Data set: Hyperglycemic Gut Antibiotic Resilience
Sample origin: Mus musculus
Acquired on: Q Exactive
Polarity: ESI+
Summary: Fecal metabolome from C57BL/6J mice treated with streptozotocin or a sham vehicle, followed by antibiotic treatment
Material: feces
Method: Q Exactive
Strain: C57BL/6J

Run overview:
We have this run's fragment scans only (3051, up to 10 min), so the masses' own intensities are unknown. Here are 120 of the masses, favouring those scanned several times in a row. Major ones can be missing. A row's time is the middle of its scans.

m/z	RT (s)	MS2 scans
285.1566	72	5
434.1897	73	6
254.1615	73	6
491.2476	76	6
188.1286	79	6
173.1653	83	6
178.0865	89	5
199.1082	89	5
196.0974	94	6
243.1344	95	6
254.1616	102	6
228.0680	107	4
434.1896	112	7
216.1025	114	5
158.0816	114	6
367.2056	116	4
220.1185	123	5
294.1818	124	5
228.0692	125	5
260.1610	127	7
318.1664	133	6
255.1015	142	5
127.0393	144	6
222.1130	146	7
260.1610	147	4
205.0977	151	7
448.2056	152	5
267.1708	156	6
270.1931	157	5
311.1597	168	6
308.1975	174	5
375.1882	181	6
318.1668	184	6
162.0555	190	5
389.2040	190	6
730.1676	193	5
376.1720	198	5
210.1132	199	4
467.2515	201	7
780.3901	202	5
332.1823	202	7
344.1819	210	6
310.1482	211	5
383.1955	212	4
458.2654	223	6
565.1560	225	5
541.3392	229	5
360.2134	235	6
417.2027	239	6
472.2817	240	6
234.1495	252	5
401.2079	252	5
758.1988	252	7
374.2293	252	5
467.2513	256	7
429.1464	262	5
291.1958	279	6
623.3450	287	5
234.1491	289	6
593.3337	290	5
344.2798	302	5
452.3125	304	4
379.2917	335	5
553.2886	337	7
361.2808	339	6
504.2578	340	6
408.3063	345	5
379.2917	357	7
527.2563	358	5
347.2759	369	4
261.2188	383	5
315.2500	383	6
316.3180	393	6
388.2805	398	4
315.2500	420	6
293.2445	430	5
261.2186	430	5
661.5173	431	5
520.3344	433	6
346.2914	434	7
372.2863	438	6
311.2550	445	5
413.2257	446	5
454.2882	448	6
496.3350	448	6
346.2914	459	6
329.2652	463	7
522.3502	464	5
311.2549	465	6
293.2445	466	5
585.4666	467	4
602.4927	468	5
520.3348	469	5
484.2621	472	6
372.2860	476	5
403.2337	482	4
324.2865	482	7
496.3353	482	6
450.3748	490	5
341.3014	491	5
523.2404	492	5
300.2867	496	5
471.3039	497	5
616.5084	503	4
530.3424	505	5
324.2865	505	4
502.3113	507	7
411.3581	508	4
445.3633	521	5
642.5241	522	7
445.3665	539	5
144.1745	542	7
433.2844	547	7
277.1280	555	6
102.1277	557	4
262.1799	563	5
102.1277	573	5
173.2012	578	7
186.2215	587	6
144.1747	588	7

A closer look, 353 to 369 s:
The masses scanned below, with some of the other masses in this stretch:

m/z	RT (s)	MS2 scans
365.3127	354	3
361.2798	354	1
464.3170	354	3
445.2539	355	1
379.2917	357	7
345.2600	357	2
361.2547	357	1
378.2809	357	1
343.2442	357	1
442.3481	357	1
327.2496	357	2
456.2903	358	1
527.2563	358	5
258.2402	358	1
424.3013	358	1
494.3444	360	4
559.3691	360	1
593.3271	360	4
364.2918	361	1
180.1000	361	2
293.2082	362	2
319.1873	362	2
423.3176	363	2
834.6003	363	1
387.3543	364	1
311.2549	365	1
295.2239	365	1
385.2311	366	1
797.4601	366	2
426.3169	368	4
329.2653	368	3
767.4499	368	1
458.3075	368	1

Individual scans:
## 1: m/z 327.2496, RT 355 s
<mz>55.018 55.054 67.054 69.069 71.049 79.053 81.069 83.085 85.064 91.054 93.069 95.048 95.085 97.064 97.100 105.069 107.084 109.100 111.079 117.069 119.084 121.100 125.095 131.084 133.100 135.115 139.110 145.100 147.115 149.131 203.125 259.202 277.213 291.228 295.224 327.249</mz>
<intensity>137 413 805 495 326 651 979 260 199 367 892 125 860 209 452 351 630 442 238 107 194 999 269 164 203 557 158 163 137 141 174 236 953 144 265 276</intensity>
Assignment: Best ion formula, uncertain: C19H35O4+. This scan alone may not settle the call. Estimated probability 0.85.
Peaks:
m/z 55.018 C3H3O+
m/z 55.054 C4H7+
m/z 67.054 C5H7+
m/z 69.069 C5H9+
m/z 71.049 C4H7O+
m/z 79.053 C6H7+
m/z 81.069 C6H9+
m/z 83.085 C6H11+
m/z 85.064 C5H9O+
m/z 91.054 C7H7+
m/z 93.069 C7H9+
m/z 95.048 C6H7O+
m/z 95.085 C7H11+
m/z 97.064 C6H9O+
m/z 97.100 C7H13+
m/z 105.069 C8H9+
m/z 107.084 C8H11+
m/z 109.100 C8H13+
m/z 111.079 C7H11O+
m/z 117.069 C9H9+
m/z 119.084 C9H11+
m/z 121.100 C9H13+
m/z 125.095 C8H13O+
m/z 131.084 C10H11+
m/z 133.100 C10H13+
m/z 135.115 C10H15+ (C9H20O4 lost)
m/z 139.110 C9H15O+ (C10H20O3 lost)
m/z 145.100 C11H13+
m/z 147.115 C11H15+
m/z 149.131 C11H17+ (C8H18O4 lost)
m/z 203.125 C10H19O4+ (C9H16 lost)
m/z 259.202 C18H27O+
m/z 277.213 C18H29O2+
m/z 291.228 C19H31O2+ (2 H2O lost)
m/z 295.224 C18H31O3+ (CH4O lost)

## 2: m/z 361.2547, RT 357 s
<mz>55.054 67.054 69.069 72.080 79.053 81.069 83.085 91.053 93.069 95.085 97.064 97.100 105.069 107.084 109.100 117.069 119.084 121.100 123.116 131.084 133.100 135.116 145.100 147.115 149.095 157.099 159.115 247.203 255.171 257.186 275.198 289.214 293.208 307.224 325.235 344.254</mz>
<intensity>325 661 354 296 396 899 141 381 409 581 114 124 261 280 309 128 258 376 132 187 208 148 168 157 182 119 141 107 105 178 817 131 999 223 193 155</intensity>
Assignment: Ion C19H37O6+, likely [M+H]+ of C19H36O6; structure open. This scan alone may not settle the call. Estimated probability 0.87.
Peaks:
m/z 55.054 C4H7+
m/z 67.054 C5H7+
m/z 69.069 C5H9+
m/z 79.053 C6H7+
m/z 81.069 C6H9+
m/z 83.085 C6H11+
m/z 91.053 C7H7+
m/z 93.069 C7H9+
m/z 95.085 C7H11+
m/z 97.064 C6H9O+
m/z 97.100 C7H13+
m/z 105.069 C8H9+
m/z 107.084 C8H11+
m/z 109.100 C8H13+
m/z 117.069 C9H9+
m/z 119.084 C9H11+
m/z 121.100 C9H13+
m/z 123.116 C9H15+
m/z 131.084 C10H11+
m/z 133.100 C10H13+
m/z 135.116 C10H15+
m/z 145.100 C11H13+
m/z 147.115 C11H15+
m/z 149.095 C10H13O+
m/z 157.099 C12H13+
m/z 159.115 C12H15+
m/z 247.203 C17H27O+
m/z 275.198 C18H27O2+
m/z 289.214 C19H29O2+
m/z 293.208 C18H29O3+
m/z 307.224 C19H31O3+ (3 H2O lost)
m/z 325.235 C19H33O4+ (2 H2O lost)

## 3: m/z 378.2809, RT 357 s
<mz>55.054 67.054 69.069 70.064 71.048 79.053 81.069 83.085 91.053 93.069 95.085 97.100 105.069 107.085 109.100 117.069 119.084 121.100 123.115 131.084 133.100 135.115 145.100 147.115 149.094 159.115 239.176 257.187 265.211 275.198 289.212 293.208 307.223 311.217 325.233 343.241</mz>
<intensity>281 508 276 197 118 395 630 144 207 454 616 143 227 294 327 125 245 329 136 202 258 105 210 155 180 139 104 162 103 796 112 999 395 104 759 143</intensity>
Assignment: Elutes with scan 2, and the two masses fit one molecule, C19H36O6, as [M+H]+ there and [M+NH4]+ here. That would make the ion C19H40NO6+.
Peaks:
m/z 55.054 C4H7+
m/z 67.054 C5H7+
m/z 69.069 C5H9+
m/z 71.048 C4H7O+
m/z 79.053 C6H7+
m/z 81.069 C6H9+
m/z 83.085 C6H11+
m/z 91.053 C7H7+
m/z 93.069 C7H9+
m/z 95.085 C7H11+
m/z 97.100 C7H13+
m/z 105.069 C8H9+
m/z 107.085 C8H11+
m/z 109.100 C8H13+
m/z 117.069 C9H9+
m/z 119.084 C9H11+
m/z 121.100 C9H13+
m/z 123.115 C9H15+
m/z 131.084 C10H11+
m/z 133.100 C10H13+
m/z 135.115 C10H15+
m/z 145.100 C11H13+
m/z 147.115 C11H15+
m/z 149.094 C10H13O+
m/z 275.198 C18H27O2+
m/z 293.208 C18H29O3+
m/z 307.223 C19H31O3+

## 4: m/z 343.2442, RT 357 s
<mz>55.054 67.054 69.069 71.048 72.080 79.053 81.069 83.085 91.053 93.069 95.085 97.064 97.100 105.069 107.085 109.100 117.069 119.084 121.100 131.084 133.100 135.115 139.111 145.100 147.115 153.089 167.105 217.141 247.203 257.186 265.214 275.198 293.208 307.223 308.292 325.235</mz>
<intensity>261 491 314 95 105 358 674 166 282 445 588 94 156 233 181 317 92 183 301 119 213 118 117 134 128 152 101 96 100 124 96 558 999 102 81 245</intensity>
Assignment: Elutes with scan 2, and together they fit one molecule, C19H36O6, as [M+H]+ there and [M+H-H2O]+ here. That would make the ion C19H35O5+.
Peaks:
m/z 55.054 C4H7+
m/z 67.054 C5H7+
m/z 69.069 C5H9+
m/z 71.048 C4H7O+
m/z 79.053 C6H7+
m/z 81.069 C6H9+
m/z 83.085 C6H11+
m/z 91.053 C7H7+
m/z 93.069 C7H9+
m/z 95.085 C7H11+
m/z 97.064 C6H9O+
m/z 97.100 C7H13+
m/z 105.069 C8H9+
m/z 107.085 C8H11+
m/z 109.100 C8H13+
m/z 117.069 C9H9+
m/z 119.084 C9H11+
m/z 121.100 C9H13+
m/z 131.084 C10H11+
m/z 133.100 C10H13+
m/z 135.115 C10H15+
m/z 139.111 C9H15O+
m/z 145.100 C11H13+
m/z 147.115 C11H15+
m/z 153.089 C9H13O2+ (C10H22O3 lost)
m/z 167.105 C10H15O2+ (C9H20O3 lost)
m/z 247.203 C17H27O+
m/z 265.214 C17H29O2+ (C2H6O3 lost)
m/z 275.198 C18H27O2+
m/z 293.208 C18H29O3+
m/z 307.223 C19H31O3+ (2 H2O lost)
m/z 325.235 C19H33O4+ (H2O lost)

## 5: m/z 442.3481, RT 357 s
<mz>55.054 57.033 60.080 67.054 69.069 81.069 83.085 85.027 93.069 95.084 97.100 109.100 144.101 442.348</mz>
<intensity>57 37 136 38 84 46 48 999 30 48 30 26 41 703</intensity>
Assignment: Best ion formula, uncertain: C25H48NO5+. This scan alone may not settle the call. Estimated probability 0.79.
Peaks:
m/z 55.054 C4H7+
m/z 60.080 C3H10N+
m/z 69.069 C5H9+
m/z 81.069 C6H9+
m/z 83.085 C6H11+
m/z 85.027 C4H5O2+
m/z 95.084 C7H11+
m/z 144.101 C7H14NO2+
m/z 442.348 C25H48NO5+ (precursor)

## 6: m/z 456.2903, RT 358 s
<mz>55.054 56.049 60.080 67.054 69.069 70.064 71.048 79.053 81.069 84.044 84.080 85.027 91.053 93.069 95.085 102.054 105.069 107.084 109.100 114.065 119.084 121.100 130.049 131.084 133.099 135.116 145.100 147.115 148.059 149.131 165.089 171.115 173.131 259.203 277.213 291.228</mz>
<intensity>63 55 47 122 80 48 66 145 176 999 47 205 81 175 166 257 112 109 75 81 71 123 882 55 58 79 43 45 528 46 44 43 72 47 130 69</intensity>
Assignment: Ion C24H42NO7+, likely [M+H]+ of C24H41NO7; structure open. Estimated probability 0.77.
Peaks:
m/z 55.054 C4H7+
m/z 56.049 C3H6N+
m/z 60.080 C3H10N+
m/z 67.054 C5H7+
m/z 69.069 C5H9+
m/z 70.064 C4H8N+
m/z 71.048 C4H7O+
m/z 79.053 C6H7+
m/z 81.069 C6H9+
m/z 84.044 C4H6NO+
m/z 84.080 C5H10N+
m/z 85.027 C4H5O2+
m/z 91.053 C7H7+
m/z 93.069 C7H9+
m/z 95.085 C7H11+
m/z 102.054 C4H8NO2+
m/z 105.069 C8H9+
m/z 107.084 C8H11+
m/z 109.100 C8H13+
m/z 119.084 C9H11+
m/z 121.100 C9H13+
m/z 130.049 C5H8NO3+
m/z 131.084 C10H11+
m/z 133.099 C10H13+
m/z 135.116 C10H15+
m/z 145.100 C11H13+
m/z 147.115 C11H15+
m/z 148.059 C5H10NO4+
m/z 149.131 C11H17+
m/z 165.089 C10H13O2+
m/z 171.115 C13H15+
m/z 173.131 C13H17+
m/z 259.203 C18H27O+ (C6H15NO6 lost)
m/z 277.213 C18H29O2+ (C6H13NO5 lost)
m/z 291.228 C19H31O2+ (C5H11NO5 lost)
Ranked candidates for C24H41NO7 [M+H]+:
COC(=O)CCCCCCCC=CCCCCCCCC(=O)NC(CCC(=O)O)C(=O)O (in silico), p=6%
other, p=94%

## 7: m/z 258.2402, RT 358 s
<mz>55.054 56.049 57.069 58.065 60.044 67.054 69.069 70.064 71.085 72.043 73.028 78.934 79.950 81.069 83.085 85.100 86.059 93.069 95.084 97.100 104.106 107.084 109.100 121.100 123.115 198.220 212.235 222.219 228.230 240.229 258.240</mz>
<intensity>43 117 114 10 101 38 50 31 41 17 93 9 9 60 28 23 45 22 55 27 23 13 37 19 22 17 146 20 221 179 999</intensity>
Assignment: Best ion formula, uncertain: C15H32NO2+. This scan alone may not settle the call. Estimated probability 0.71.
Peaks:
m/z 55.054 C4H7+
m/z 56.049 C3H6N+
m/z 57.069 C4H9+
m/z 58.065 C3H8N+
m/z 60.044 C2H6NO+ (C13H26O lost)
m/z 67.054 C5H7+
m/z 69.069 C5H9+ (C10H23NO2 lost)
m/z 70.064 C4H8N+ (C11H24O2 lost)
m/z 71.085 C5H11+ (C10H21NO2 lost)
m/z 72.043 C3H6NO+ (C12H26O lost)
m/z 73.028 C3H5O2+ (C12H27N lost)
m/z 81.069 C6H9+
m/z 83.085 C6H11+ (C9H21NO2 lost)
m/z 85.100 C6H13+ (C9H19NO2 lost)
m/z 86.059 C4H8NO+ (C11H24O lost)
m/z 93.069 C7H9+
m/z 95.084 C7H11+
m/z 97.100 C7H13+ (C8H19NO2 lost)
m/z 104.106 C5H14NO+ (C10H18O lost)
m/z 107.084 C8H11+
m/z 109.100 C8H13+
m/z 121.100 C9H13+
m/z 123.115 C9H15+
m/z 198.220 C13H28N+ (C2H4O2 lost)
m/z 212.235 C14H30N+ (CH2O2 lost)
m/z 222.219 C15H28N+ (2 H2O lost)
m/z 228.230 C14H30NO+ (CH2O lost)
m/z 240.229 C15H30NO+ (H2O lost)
m/z 258.240 C15H32NO2+ (precursor)

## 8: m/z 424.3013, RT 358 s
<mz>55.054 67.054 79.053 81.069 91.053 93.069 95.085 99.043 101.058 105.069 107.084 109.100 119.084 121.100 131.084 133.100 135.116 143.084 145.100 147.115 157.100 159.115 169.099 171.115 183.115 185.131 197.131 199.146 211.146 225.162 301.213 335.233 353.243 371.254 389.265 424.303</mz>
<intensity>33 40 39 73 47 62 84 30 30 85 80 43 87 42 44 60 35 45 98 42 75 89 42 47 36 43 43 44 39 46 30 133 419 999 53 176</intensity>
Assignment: [M+NH4]+ of C24H38O5; best candidate, uncertain: 3-Dehydrocholic acid, CC(CCC(=O)O)C1CCC2C3C(O)CC4CC(=O)CCC4(C)C3CC(O)C12C. Estimated probability 0.53. Likely class: Steroids and steroid derivatives.
Peaks:
m/z 81.069 C6H9+
m/z 91.053 C7H7+
m/z 93.069 C7H9+
m/z 95.085 C7H11+
m/z 105.069 C8H9+
m/z 107.084 C8H11+
m/z 109.100 C8H13+
m/z 119.084 C9H11+
m/z 121.100 C9H13+
m/z 131.084 C10H11+
m/z 133.100 C10H13+
m/z 143.084 C11H11+
m/z 145.100 C11H13+
m/z 147.115 C11H15+
m/z 157.100 C12H13+
m/z 159.115 C12H15+
m/z 169.099 C13H13+
m/z 171.115 C13H15+
m/z 185.131 C14H17+
m/z 197.131 C15H17+
m/z 199.146 C15H19+
m/z 225.162 C17H21+
m/z 335.233 C24H31O+
m/z 353.243 C24H33O2+
m/z 371.254 C24H35O3+ (2 H2O + NH3 lost)
m/z 389.265 C24H37O4+ (H2O + NH3 lost)
m/z 424.303 C24H42NO5+ (precursor)
Ranked candidates for C24H38O5 [M+NH4]+:
3-Dehydrocholic acid, CC(CCC(=O)O)C1CCC2C3C(O)CC4CC(=O)CCC4(C)C3CC(O)C12C, p=53%
6alpha,7alpha-Dihydroxy-3-oxo-5beta-cholan-24-oic Acid, CC(CCC(=O)O)C1CCC2C3C(O)C(O)C4CC(=O)CCC4(C)C3CCC12C, p=6%
6beta,12alpha-Dihydroxy-3-oxo-5beta-cholan-24-oic Acid, CC(CCC(=O)O)C1CCC2C3CC(O)C4CC(=O)CCC4(C)C3CC(O)C12C, p=5%
CC(CCC(=O)O)C1CCC2C3CCC4CC(O)CC(=O)C4(C)C3CC(O)C12C, p=5%
other, p=31%

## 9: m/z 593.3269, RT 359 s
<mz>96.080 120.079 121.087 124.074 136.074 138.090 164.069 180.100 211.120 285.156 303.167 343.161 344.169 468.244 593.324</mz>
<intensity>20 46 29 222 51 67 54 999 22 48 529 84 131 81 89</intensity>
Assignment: [M+H]+ of C33H44N4O6, probably Urobilinogen, CCC1=C(C)C(Cc2[nH]c(Cc3[nH]c(CC4NC(=O)C(C)=C4CC)c(C)c3CCC(=O)O)c(CCC(=O)O)c2C)NC1=O. Estimated probability 0.71. Likely class: Tetrapyrroles and derivatives.
Peaks:
m/z 120.079 C8H10N+
m/z 468.244 C26H34N3O5+ (C7H11NO lost)
Ranked candidates for C33H44N4O6 [M+H]+:
Urobilinogen, CCC1=C(C)C(Cc2[nH]c(Cc3[nH]c(CC4NC(=O)C(C)=C4CC)c(C)c3CCC(=O)O)c(CCC(=O)O)c2C)NC1=O, p=71%
CCC1=C(C)C(Cc2[nH]c(Cc3[nH]c(CC4NC(=O)C(CC)=C4C)c(C)c3CCC(=O)O)c(CCC(=O)O)c2C)NC1=O, p=6%
other, p=23%

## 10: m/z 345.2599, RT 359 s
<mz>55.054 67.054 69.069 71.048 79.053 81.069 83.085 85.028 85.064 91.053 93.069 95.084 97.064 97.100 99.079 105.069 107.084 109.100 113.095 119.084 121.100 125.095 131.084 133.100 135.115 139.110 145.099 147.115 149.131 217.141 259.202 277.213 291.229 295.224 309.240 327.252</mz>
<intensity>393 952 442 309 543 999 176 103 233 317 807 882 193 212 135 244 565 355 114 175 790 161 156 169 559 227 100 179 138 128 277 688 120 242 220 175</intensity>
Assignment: Best ion formula, uncertain: C19H37O5+. Another ion of the same compound would help confirm this. Estimated probability 0.67.
Peaks:
m/z 55.054 C4H7+
m/z 67.054 C5H7+
m/z 69.069 C5H9+
m/z 71.048 C4H7O+
m/z 79.053 C6H7+
m/z 81.069 C6H9+
m/z 83.085 C6H11+
m/z 85.028 C4H5O2+
m/z 85.064 C5H9O+
m/z 91.053 C7H7+
m/z 93.069 C7H9+
m/z 95.084 C7H11+
m/z 97.064 C6H9O+
m/z 97.100 C7H13+
m/z 99.079 C6H11O+
m/z 105.069 C8H9+
m/z 107.084 C8H11+
m/z 109.100 C8H13+
m/z 113.095 C7H13O+
m/z 119.084 C9H11+
m/z 121.100 C9H13+
m/z 125.095 C8H13O+
m/z 131.084 C10H11+
m/z 133.100 C10H13+
m/z 135.115 C10H15+
m/z 139.110 C9H15O+
m/z 145.099 C11H13+
m/z 147.115 C11H15+
m/z 149.131 C11H17+
m/z 217.141 C11H21O4+ (C8H16O lost)
m/z 277.213 C18H29O2+
m/z 291.229 C19H31O2+ (3 H2O lost)
m/z 295.224 C18H31O3+
m/z 309.240 C19H33O3+ (2 H2O lost)
m/z 327.252 C19H35O4+ (H2O lost)

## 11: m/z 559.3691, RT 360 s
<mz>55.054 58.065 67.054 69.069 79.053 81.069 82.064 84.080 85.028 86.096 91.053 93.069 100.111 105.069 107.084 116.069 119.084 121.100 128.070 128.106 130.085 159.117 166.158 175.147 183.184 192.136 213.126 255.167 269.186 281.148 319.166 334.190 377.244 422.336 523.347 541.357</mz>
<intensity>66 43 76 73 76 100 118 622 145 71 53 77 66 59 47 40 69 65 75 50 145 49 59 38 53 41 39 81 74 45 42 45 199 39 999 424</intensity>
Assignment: Best ion formula, uncertain: C32H51N2O6+. Estimated probability 0.78.
Peaks:
m/z 55.054 C4H7+
m/z 58.065 C3H8N+
m/z 67.054 C5H7+
m/z 69.069 C5H9+
m/z 79.053 C6H7+
m/z 81.069 C6H9+
m/z 82.064 C5H8N+
m/z 84.080 C5H10N+
m/z 85.028 C4H5O2+
m/z 86.096 C5H12N+
m/z 91.053 C7H7+
m/z 93.069 C7H9+
m/z 100.111 C6H14N+
m/z 105.069 C8H9+
m/z 107.084 C8H11+
m/z 116.069 C5H10NO2+
m/z 119.084 C9H11+
m/z 121.100 C9H13+
m/z 128.070 C6H10NO2+
m/z 128.106 C7H14NO+
m/z 130.085 C6H12NO2+
m/z 159.117 C12H15+
m/z 166.158 C11H20N+
m/z 183.184 C11H23N2+
m/z 192.136 C12H18NO+
m/z 269.186 C14H25N2O3+
m/z 281.148 C14H21N2O4+
m/z 319.166 C17H23N2O4+
m/z 377.244 C21H33N2O4+ (C11H18O2 lost)
m/z 523.347 C32H47N2O4+ (2 H2O lost)

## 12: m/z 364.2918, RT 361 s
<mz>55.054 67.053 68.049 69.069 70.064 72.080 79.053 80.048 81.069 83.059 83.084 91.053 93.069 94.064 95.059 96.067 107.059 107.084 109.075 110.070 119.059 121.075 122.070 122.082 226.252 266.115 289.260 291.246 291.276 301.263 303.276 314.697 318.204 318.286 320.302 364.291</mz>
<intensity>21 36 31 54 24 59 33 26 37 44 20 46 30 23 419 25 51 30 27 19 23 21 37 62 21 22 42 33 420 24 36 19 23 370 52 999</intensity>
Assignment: Best ion formula, uncertain: C21H38N3O2+. Estimated probability 0.71.
Peaks:
m/z 55.054 C4H7+
m/z 67.053 C5H7+
m/z 68.049 C4H6N+
m/z 69.069 C5H9+
m/z 70.064 C4H8N+
m/z 72.080 C4H10N+
m/z 79.053 C6H7+
m/z 80.048 C5H6N+
m/z 81.069 C6H9+
m/z 83.059 C4H7N2+
m/z 83.084 C6H11+
m/z 91.053 C7H7+
m/z 93.069 C7H9+
m/z 94.064 C6H8N+
m/z 95.059 C5H7N2+
m/z 107.059 C6H7N2+
m/z 107.084 C8H11+
m/z 109.075 C6H9N2+
m/z 110.070 C5H8N3+
m/z 119.059 C7H7N2+
m/z 121.075 C7H9N2+
m/z 122.070 C6H8N3+
m/z 226.252 C15H32N+ (C6H6N2O2 lost)
m/z 291.246 C18H31N2O+ (C3H7NO lost)
m/z 291.276 C19H35N2+ (C2H3NO2 lost)
m/z 301.263 C20H33N2+ (CH5NO2 lost)
m/z 320.302 C20H38N3+ (CO2 lost)
Ranked candidates for C21H37N3O2 [M+H]+:
CCCCCCCCCCCCCCC1NC(C(=O)O)Cc2[nH]cnc21 (in silico), p=12%
other, p=88%

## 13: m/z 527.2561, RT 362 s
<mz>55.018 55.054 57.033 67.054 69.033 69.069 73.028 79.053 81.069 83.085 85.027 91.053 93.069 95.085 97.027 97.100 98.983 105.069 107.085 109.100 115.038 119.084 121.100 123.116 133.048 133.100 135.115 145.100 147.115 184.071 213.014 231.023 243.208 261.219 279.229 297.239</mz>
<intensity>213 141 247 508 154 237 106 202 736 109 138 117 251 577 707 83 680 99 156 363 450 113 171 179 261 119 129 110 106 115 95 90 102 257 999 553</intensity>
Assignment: Small ions: 97.100 C7H13+, 83.085 C6H11+, 73.028 C3H5O2+, 69.069 C5H9+, 57.033 C3H5O+, 55.054 C4H7+, 55.018 C3H3O+. Formula candidates: C28H40NaO8+ 0.08.

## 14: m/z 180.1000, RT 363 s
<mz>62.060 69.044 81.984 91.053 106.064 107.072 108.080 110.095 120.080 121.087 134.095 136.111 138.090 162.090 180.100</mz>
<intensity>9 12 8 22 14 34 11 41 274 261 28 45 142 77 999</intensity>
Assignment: Best ion formula, uncertain: C10H14NO2+. This scan alone may not settle the call. Estimated probability 0.78.
Peaks:
m/z 91.053 C7H7+ (C3H7NO2 lost)
m/z 106.064 C7H8N+ (C3H6O2 lost)
m/z 110.095 C7H12N+ (C3H2O2 lost)
m/z 120.080 C8H10N+ (C2H4O2 lost)
m/z 134.095 C9H12N+ (CH2O2 lost)
m/z 136.111 C9H14N+ (CO2 lost)
m/z 138.090 C8H12NO+ (C2H2O lost)
m/z 162.090 C10H12NO+ (H2O lost)
m/z 180.100 C10H14NO2+ (precursor)

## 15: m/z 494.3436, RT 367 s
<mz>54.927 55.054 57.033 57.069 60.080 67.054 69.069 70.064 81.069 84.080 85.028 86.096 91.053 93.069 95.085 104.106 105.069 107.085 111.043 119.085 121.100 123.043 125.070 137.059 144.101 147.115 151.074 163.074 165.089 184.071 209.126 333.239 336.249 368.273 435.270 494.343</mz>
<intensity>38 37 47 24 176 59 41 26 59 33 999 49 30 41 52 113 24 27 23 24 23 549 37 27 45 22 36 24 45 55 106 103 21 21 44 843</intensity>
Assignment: Ion C28H48NO6+, likely [M+H]+ of C28H47NO6; structure open. Estimated probability 0.84. Likely class: Fatty Acyls. This scan alone may not settle the call.
Peaks:
m/z 57.033 C3H5O+
m/z 60.080 C3H10N+
m/z 67.054 C5H7+
m/z 69.069 C5H9+
m/z 81.069 C6H9+
m/z 85.028 C4H5O2+
m/z 86.096 C5H12N+
m/z 93.069 C7H9+
m/z 95.085 C7H11+
m/z 104.106 C5H14NO+
m/z 123.043 C7H7O2+
m/z 144.101 C7H14NO2+
m/z 165.089 C10H13O2+
m/z 333.239 C21H33O3+ (C7H15NO3 lost)
m/z 435.270 C25H39O6+ (C3H9N lost)
m/z 494.343 C28H48NO6+ (precursor)
Ranked candidates for C28H47NO6 [M+H]+:
C[N+](C)(C)CC(CC(=O)[O-])OC(=O)CCCCCCCCCCCCCCc1cc(O)cc(O)c1 (in silico), p=16%
other, p=84%

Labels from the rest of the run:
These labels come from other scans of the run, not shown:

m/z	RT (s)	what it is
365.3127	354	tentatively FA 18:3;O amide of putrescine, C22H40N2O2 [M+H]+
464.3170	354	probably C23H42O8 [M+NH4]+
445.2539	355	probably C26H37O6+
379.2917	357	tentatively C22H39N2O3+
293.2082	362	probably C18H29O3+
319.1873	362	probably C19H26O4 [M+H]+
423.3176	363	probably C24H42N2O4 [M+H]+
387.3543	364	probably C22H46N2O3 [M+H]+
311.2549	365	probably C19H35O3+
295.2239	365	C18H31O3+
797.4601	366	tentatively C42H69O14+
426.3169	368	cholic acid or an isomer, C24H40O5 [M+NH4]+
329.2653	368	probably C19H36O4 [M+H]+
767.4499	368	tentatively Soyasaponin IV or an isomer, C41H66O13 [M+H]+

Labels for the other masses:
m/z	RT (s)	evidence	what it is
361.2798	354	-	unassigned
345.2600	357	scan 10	tentatively C19H37O5+
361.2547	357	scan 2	probably C19H36O6 [M+H]+
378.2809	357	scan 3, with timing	probably [M+NH4]+ of the molecule that gives 361.2547 (C19H36O6)
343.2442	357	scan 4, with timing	probably [M+H-H2O]+ of the molecule that gives 361.2547 (C19H36O6)
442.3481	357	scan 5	tentatively C25H48NO5+
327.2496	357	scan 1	tentatively C19H35O4+
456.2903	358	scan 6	probably C24H41NO7 [M+H]+
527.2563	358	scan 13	unassigned
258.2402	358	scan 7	tentatively C15H32NO2+
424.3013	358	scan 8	tentatively 3-Dehydrocholic acid, C24H38O5 [M+NH4]+
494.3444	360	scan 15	probably C28H47NO6 [M+H]+
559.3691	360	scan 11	tentatively C32H51N2O6+
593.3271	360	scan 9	likely Urobilinogen, C33H44N4O6 [M+H]+
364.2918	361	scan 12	tentatively C21H38N3O2+
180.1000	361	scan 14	tentatively C10H14NO2+
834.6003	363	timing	probably [2M+NH4]+ of the molecule that gives 426.3169 (cholic acid or an isomer)
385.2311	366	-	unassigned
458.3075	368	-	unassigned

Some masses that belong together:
- At 357 s, 3 masses probably come from one molecule, C19H36O6: 361.2547 [M+H]+, 378.2809 [M+NH4]+ and 343.2442 [M+H-H2O]+.
- At 368 s, 2 masses probably come from one molecule, cholic acid or an isomer (C24H40O5): 426.3169 [M+NH4]+ and 834.6003 [2M+NH4]+.